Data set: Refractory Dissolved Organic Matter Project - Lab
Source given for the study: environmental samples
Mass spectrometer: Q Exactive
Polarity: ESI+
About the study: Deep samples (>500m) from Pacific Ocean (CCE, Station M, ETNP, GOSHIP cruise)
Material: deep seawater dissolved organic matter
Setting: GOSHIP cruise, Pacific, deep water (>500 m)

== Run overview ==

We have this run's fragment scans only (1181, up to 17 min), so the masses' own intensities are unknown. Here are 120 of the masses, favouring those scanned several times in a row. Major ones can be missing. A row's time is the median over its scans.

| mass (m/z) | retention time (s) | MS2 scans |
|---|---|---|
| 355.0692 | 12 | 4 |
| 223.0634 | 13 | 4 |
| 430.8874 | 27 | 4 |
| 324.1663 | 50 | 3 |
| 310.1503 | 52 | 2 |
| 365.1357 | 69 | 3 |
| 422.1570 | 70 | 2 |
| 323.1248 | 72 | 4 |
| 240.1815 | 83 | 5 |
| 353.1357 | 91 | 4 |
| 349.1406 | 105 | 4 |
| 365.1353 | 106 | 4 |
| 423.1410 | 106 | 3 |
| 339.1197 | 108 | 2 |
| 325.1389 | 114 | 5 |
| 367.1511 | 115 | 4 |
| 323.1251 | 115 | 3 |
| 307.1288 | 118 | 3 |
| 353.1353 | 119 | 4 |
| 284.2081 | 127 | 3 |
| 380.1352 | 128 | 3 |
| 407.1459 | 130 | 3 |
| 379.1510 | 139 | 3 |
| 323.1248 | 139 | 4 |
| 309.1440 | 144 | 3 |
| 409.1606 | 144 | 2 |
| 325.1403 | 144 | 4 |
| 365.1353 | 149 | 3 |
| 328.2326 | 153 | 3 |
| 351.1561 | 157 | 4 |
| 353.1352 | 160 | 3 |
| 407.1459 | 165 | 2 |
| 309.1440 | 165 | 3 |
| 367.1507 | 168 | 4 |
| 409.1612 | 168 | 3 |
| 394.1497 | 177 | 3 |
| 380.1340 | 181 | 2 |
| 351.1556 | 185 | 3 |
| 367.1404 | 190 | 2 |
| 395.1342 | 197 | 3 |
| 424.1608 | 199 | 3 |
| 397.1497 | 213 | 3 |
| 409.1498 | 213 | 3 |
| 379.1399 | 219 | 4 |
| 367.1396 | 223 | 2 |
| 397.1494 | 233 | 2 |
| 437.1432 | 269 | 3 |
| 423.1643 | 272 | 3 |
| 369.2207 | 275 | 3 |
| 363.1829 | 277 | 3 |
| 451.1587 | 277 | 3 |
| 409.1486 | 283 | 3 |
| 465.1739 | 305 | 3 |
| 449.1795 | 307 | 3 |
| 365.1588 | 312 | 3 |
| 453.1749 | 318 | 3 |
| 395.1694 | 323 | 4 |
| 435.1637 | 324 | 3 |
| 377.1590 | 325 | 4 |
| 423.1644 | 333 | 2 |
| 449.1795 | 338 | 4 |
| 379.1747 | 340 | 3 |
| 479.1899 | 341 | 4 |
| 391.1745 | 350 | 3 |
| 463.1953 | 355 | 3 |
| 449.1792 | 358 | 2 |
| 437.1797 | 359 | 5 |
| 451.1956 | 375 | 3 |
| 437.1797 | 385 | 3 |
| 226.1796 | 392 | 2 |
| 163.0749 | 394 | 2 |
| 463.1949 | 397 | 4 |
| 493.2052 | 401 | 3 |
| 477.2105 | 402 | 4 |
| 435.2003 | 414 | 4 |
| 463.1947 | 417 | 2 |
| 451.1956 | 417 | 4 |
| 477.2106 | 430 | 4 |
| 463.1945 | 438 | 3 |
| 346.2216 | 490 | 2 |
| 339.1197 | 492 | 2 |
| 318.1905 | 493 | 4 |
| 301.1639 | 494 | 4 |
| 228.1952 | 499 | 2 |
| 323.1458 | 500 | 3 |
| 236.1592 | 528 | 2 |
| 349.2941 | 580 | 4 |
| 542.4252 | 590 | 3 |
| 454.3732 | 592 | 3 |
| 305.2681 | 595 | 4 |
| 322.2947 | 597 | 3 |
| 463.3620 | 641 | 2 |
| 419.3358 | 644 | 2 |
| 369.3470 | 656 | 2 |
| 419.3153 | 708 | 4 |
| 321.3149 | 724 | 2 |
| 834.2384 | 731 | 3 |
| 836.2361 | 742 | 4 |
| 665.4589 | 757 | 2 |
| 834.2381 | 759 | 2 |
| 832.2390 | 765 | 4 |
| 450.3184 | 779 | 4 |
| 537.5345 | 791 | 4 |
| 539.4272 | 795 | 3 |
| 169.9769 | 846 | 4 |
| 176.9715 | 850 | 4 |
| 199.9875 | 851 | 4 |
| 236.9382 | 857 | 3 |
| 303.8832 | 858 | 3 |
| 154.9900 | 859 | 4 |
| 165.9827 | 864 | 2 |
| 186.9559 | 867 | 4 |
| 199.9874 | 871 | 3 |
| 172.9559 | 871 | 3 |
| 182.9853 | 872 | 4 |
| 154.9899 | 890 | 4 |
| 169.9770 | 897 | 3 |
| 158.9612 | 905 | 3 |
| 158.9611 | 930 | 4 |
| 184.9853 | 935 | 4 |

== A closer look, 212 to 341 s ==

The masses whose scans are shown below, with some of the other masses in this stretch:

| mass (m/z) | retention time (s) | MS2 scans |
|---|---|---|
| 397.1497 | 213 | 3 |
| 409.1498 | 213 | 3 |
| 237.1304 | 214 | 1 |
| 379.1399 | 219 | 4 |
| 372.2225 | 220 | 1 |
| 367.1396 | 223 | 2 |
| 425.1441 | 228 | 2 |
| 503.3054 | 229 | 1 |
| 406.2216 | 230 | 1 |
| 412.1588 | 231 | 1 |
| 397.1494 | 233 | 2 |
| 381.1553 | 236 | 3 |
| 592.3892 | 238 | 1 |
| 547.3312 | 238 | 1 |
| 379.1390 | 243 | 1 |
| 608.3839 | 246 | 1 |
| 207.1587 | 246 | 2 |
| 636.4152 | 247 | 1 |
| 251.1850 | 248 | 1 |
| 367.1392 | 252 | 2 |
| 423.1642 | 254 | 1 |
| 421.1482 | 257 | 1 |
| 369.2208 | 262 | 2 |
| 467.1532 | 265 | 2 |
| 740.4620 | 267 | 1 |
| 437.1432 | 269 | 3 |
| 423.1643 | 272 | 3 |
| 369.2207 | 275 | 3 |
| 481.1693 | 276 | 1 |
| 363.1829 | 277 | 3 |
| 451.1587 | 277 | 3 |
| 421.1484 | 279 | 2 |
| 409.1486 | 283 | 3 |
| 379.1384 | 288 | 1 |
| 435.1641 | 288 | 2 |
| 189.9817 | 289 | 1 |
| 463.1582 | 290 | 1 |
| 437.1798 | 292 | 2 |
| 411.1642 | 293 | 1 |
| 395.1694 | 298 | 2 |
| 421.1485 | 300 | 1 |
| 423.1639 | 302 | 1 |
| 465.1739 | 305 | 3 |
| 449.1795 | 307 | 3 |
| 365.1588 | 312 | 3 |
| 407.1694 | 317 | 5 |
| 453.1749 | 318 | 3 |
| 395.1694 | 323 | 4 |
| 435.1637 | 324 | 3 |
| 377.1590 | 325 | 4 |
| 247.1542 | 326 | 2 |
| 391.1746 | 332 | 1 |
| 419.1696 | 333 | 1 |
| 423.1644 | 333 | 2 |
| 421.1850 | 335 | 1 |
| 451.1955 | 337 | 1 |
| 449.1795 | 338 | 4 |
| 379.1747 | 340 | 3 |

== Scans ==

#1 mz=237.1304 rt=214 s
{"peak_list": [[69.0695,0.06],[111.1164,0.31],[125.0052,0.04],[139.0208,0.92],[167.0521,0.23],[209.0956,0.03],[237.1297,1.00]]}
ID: Ion formula C14H21OS+; adduct and structure open.
Peak formulas, by exact mass: 69.0695 C5H9+; 111.1164 C8H15+; 125.0052 C6H5OS+; 139.0208 C7H7OS+ (loss of C7H14); 167.0521 C9H11OS+ (loss of C5H10); 237.1297 C14H21OS+ (precursor)

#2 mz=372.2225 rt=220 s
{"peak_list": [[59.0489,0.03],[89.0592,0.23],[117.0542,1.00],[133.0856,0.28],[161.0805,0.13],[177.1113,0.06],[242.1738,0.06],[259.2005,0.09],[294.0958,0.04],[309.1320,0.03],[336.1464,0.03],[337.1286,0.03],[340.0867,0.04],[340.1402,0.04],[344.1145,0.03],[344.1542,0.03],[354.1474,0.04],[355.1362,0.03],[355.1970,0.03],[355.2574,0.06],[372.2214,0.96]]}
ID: Ion C15H34NO9+, likely [M+NH4]+ of C15H30O9; structure open. Likely class: Carboxylic acids and derivatives.
Peak formulas, by exact mass: 89.0592 C4H9O2+; 117.0542 C5H9O3+; 133.0856 C6H13O3+; 161.0805 C7H13O4+; 177.1113 C8H17O4+; 242.1738 C13H24NO3+; 372.2214 C15H34NO9+ (precursor)
Ranked candidates for C15H30O9 [M+NH4]+: COC(=O)COCCOCCOCCOCCOCCOCCO (46%); O=C(O)CCOCCOCCOCCOCCOCCOCCO (22%); not listed (32%)

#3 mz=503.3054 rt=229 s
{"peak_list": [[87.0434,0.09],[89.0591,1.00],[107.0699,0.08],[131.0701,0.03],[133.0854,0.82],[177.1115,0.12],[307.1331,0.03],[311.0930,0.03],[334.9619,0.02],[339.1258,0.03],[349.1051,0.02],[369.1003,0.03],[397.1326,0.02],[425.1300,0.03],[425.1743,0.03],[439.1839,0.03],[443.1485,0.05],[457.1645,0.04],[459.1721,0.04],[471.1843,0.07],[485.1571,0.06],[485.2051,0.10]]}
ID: Likely undecaethylene glycol, OCCOCCOCCOCCOCCOCCOCCOCCOCCOCCOCCO (C22H46O12, [M+H]+).
Peak formulas, by exact mass: 87.0434 C4H7O2+; 89.0591 C4H9O2+; 107.0699 C4H11O3+; 133.0854 C6H13O3+; 177.1115 C8H17O4+
Ranked candidates for C22H46O12 [M+H]+: undecaethylene glycol, OCCOCCOCCOCCOCCOCCOCCOCCOCCOCCOCCO (82%); not listed (18%)

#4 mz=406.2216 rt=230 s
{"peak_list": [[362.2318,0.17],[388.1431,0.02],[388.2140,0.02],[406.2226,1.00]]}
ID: Ion formula probably C22H32NO6+.
Peak formulas, by exact mass: 362.2318 C21H32NO4+ (loss of CO2); 406.2226 C22H32NO6+ (precursor)

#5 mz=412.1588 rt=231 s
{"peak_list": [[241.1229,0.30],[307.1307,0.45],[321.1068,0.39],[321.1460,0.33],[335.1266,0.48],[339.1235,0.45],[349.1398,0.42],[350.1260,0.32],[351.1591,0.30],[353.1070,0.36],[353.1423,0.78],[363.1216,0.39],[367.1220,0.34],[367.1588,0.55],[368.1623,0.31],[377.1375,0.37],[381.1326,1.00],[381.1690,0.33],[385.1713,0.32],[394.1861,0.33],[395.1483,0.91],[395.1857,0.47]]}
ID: No confident formula. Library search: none.

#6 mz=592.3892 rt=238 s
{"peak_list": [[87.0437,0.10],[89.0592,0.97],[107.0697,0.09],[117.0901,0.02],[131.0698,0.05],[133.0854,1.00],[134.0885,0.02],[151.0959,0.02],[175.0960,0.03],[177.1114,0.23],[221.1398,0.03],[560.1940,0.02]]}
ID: Ion C26H58NO13+, likely [M+NH4]+ of C26H54O13; structure open. Likely class: Organooxygen compounds.
Peak formulas, by exact mass: 87.0437 C4H7O2+; 89.0592 C4H9O2+; 107.0697 C4H11O3+; 131.0698 C6H11O3+; 133.0854 C6H13O3+; 177.1114 C8H17O4+
Ranked candidates for C26H54O13 [M+NH4]+: CCOCCOCCOCCOCCOCCOCCOCCOCCOCCOCCOCCOCCO (43%); OCCOCCOCCOCCOCCOCCCCOCCOCCOCCOCCOCCOCCO (5%); not listed (52%)

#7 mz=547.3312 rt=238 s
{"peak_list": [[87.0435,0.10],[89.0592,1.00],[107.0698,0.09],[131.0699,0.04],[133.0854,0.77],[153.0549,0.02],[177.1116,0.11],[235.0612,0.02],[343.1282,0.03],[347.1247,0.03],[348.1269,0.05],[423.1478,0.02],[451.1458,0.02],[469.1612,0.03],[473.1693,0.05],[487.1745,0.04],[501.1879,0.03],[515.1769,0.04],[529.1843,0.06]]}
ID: Likely dodecaethylene glycol, OCCOCCOCCOCCOCCOCCOCCOCCOCCOCCOCCOCCO (C24H50O13, [M+H]+). Likely class: Organooxygen compounds.
Peak formulas, by exact mass: 87.0435 C4H7O2+; 89.0592 C4H9O2+; 107.0698 C4H11O3+; 131.0699 C6H11O3+; 133.0854 C6H13O3+; 177.1116 C8H17O4+
Ranked candidates for C24H50O13 [M+H]+: dodecaethylene glycol, OCCOCCOCCOCCOCCOCCOCCOCCOCCOCCOCCOCCO (81%); not listed (19%)

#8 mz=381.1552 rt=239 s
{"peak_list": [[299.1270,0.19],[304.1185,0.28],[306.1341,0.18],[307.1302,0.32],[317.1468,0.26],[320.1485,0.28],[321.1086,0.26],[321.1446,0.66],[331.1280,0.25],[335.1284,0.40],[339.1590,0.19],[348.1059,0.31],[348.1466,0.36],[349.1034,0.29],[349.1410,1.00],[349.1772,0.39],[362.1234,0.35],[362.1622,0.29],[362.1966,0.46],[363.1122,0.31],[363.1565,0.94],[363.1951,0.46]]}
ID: Ion formula probably C19H25O8+. This scan alone may not settle the call.

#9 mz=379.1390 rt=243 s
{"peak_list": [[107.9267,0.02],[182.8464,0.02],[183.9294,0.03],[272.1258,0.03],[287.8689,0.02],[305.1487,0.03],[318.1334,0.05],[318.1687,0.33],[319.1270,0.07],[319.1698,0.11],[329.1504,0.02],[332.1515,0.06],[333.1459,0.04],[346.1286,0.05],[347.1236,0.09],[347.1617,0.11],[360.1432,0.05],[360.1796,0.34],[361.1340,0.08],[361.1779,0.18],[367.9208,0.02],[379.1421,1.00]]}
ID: Ion formula C19H23O8+; adduct and structure open. This scan alone may not settle the call.

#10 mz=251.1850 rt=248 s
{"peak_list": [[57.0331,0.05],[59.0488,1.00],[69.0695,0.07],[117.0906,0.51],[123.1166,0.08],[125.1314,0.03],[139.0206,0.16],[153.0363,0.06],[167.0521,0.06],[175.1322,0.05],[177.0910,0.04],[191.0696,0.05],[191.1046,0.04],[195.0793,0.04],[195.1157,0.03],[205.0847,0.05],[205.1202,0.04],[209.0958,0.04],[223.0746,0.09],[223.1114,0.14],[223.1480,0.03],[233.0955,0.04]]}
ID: Ion C12H27O5+, likely [M+H]+ of C12H26O5; structure open. Likely class: Organooxygen compounds.
Peak formulas, by exact mass: 57.0331 C3H5O+; 59.0488 C3H7O+; 69.0695 C5H9+; 117.0906 C6H13O2+; 123.1166 C9H15+; 175.1322 C9H19O3+ (loss of C3H8O2)
Ranked candidates for C12H26O5 [M+H]+: Tetrapropylene glycol, CC(O)COC(C)COC(C)COC(C)CO (44%); CC(O)COC(C)COCC(C)OCC(C)O (5%); 1-[2-[2-(2-hydroxypropoxy)propoxy]propoxy]propan-2-ol, CC(O)COCC(C)OCC(C)OCC(C)O (3%); not listed (48%)

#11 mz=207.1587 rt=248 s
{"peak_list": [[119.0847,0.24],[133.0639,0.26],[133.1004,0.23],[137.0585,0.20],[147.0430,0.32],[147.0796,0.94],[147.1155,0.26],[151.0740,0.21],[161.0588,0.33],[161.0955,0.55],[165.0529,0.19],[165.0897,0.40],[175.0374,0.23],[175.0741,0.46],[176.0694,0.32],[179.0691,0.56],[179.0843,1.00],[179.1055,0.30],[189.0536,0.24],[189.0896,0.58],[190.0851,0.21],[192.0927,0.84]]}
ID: Ion formula probably C10H23O4+. This scan alone may not settle the call.

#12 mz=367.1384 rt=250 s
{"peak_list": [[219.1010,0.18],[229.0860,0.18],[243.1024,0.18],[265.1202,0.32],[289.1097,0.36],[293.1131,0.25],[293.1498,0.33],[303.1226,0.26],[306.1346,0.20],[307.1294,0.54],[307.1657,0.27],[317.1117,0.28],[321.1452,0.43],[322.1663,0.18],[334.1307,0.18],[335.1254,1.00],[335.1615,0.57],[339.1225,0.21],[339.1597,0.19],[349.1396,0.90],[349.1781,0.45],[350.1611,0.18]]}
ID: Ion formula C18H23O8+; adduct and structure open. This scan alone may not settle the call.

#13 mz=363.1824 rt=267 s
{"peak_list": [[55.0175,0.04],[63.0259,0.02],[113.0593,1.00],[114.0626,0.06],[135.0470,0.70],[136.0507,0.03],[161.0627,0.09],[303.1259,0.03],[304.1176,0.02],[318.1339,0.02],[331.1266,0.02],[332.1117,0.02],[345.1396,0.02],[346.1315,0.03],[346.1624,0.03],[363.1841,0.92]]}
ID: Small ions: 113.0593 C6H9O2+. Candidate ion formulas, none certain: C17H31O6S+ 0.11. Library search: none.

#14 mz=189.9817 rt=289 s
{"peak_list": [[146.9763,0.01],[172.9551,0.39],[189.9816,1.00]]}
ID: Ion formula C7H6Cl2NO+; adduct and structure open. Likely class: Benzene and substituted derivatives.
Peak formulas, by exact mass: 172.9551 C7H3Cl2O+ (loss of NH3); 189.9816 C7H6Cl2NO+ (precursor)

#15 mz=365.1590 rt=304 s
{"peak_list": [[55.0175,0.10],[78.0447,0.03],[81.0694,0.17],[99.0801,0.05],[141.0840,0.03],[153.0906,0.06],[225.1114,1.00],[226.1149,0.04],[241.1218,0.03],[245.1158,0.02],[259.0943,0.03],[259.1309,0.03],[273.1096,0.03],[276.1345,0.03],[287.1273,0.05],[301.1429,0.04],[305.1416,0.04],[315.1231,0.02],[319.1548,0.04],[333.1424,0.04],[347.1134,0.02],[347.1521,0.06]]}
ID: Ion C19H25O7+, likely [M+H]+ of C19H24O7; structure open.
Peak formulas, by exact mass: 55.0175 C3H3O+; 81.0694 C6H9+; 99.0801 C6H11O+; 153.0906 C9H13O2+; 225.1114 C12H17O4+; 287.1273 C17H19O4+ (loss of C2H6O3)

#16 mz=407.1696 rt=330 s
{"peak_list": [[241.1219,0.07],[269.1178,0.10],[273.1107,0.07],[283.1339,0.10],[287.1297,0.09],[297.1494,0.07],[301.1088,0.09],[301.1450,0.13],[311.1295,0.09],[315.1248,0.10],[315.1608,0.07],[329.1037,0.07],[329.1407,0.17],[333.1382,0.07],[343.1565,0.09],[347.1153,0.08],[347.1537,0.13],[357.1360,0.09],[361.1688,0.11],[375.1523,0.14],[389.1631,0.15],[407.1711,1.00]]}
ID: No confident formula. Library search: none.

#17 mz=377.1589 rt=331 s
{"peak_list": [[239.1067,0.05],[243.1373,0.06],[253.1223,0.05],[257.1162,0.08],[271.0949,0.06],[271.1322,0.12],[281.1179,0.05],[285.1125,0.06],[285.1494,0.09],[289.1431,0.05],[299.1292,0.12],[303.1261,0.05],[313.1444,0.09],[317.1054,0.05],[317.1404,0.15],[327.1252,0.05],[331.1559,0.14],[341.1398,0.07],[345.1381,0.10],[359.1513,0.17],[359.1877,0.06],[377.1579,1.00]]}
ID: Ion formula C20H25O7+; adduct and structure open. This scan alone may not settle the call.

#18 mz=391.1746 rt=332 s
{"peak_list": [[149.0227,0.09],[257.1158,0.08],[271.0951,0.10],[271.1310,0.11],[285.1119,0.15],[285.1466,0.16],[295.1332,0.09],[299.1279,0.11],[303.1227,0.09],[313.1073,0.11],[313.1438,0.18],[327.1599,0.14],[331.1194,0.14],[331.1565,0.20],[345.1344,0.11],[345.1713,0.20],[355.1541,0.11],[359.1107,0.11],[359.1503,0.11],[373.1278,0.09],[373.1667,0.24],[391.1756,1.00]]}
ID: Ion C21H27O7+, likely [M+H]+ of C21H26O7; structure open.

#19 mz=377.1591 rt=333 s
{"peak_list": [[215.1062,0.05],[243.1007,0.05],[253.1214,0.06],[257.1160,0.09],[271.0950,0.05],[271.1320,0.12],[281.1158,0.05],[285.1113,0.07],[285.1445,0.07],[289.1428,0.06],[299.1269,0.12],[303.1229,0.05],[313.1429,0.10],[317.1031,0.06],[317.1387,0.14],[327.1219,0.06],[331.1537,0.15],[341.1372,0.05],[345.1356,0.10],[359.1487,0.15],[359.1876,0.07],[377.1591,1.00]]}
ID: Ion C20H25O7+, likely [M+H]+ of C20H24O7; structure open.
Peak formulas, by exact mass: 215.1062 C14H15O2+; 243.1007 C15H15O3+; 253.1214 C17H17O2+; 257.1160 C16H17O3+; 271.0950 C16H15O4+; 271.1320 C17H19O3+; 281.1158 C18H17O3+; 285.1113 C17H17O4+ (loss of C3H8O3); 289.1428 C17H21O4+ (loss of C3H4O3); 299.1269 C18H19O4+ (loss of C2H6O3); 313.1429 C19H21O4+ (loss of CH2O2 + H2O); 327.1219 C19H19O5+; 331.1537 C19H23O5+ (loss of CH2O2); 341.1372 C20H21O5+ (loss of 2 H2O); 359.1487 C20H23O6+ (loss of H2O); 377.1591 C20H25O7+ (precursor)

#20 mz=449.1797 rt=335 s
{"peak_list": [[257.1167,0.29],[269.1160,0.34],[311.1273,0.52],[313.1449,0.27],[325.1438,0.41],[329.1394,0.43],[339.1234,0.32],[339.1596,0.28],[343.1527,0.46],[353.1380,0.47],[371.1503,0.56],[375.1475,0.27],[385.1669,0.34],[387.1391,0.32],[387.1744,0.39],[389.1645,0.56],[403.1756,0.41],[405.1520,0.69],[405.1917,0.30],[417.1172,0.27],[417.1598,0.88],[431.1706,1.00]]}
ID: Neutral losses: C6H12O6 to 269.1160. No confident formula. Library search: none.

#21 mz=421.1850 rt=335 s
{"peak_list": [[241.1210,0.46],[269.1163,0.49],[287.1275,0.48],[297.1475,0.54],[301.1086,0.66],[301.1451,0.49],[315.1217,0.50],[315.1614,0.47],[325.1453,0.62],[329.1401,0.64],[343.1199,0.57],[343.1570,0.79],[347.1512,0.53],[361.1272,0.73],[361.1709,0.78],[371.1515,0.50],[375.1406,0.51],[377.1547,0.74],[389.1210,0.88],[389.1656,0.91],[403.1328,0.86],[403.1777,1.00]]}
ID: Ion formula probably C22H29O8+.

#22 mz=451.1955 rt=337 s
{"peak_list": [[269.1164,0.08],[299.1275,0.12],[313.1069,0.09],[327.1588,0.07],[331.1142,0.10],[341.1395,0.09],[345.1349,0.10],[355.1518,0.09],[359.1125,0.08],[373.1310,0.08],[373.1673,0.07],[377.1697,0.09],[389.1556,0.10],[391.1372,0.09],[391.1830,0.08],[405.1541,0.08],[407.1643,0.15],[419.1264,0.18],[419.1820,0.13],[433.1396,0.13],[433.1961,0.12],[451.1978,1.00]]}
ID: Ion formula probably C23H31O9+. This scan alone may not settle the call.

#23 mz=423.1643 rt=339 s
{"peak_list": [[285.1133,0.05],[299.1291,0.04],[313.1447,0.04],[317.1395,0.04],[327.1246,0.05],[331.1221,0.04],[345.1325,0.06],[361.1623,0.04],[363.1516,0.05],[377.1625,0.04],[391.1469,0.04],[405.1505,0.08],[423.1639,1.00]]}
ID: Ion formula probably C21H27O9+.

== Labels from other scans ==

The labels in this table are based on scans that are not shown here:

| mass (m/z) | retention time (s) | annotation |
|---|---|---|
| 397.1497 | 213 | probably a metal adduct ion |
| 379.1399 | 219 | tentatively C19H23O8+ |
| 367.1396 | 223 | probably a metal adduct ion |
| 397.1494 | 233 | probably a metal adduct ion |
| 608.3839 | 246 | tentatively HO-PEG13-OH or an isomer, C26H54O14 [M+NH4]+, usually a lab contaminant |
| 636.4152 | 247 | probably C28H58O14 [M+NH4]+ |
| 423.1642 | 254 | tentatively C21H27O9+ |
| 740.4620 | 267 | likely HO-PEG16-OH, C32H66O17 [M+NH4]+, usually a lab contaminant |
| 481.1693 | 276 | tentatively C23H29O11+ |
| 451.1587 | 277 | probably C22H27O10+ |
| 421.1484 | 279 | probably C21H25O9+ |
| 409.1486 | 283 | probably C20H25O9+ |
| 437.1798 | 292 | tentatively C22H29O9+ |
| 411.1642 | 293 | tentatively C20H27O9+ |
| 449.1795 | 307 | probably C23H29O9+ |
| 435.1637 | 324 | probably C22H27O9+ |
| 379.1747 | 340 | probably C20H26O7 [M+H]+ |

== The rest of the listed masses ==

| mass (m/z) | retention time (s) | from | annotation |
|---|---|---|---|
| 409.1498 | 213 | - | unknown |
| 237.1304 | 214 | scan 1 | C14H21OS+ |
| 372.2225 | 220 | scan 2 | probably C15H30O9 [M+NH4]+ |
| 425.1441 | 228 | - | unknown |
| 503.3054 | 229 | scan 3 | likely undecaethylene glycol, C22H46O12 [M+H]+, usually a lab contaminant |
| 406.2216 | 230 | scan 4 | tentatively C22H32NO6+ |
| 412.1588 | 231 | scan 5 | unknown |
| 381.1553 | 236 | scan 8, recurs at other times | tentatively C19H25O8+ (perhaps background, or a peak's tail) |
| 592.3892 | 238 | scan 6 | probably C26H54O13 [M+NH4]+ |
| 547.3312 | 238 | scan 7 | likely dodecaethylene glycol, C24H50O13 [M+H]+, usually a lab contaminant |
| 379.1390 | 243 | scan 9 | probably C19H23O8+ |
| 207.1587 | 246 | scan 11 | tentatively C10H23O4+ |
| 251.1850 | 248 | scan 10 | probably C12H26O5 [M+H]+ |
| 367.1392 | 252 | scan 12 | probably C18H23O8+ |
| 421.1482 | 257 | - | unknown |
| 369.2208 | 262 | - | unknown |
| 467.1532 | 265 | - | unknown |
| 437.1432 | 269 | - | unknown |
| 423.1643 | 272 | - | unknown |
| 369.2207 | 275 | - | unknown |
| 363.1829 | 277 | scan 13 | unknown |
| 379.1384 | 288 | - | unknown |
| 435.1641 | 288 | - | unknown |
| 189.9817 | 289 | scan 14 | C7H6Cl2NO+ |
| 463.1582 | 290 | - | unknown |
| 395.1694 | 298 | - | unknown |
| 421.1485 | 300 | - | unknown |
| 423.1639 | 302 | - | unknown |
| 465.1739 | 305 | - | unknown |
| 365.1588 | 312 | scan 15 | probably C19H24O7 [M+H]+ |
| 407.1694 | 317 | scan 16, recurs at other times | unknown (perhaps background, or a peak's tail) |
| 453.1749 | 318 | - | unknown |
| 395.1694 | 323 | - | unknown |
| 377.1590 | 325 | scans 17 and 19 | probably C20H24O7 [M+H]+ |
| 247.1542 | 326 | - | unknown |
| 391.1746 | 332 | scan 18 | probably C21H26O7 [M+H]+ |
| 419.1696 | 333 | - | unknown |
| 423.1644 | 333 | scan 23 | tentatively C21H27O9+ |
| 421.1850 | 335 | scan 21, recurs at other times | tentatively C22H29O8+ (perhaps background, or a peak's tail) |
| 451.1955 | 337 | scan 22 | tentatively C23H31O9+ |
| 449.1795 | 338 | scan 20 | unknown |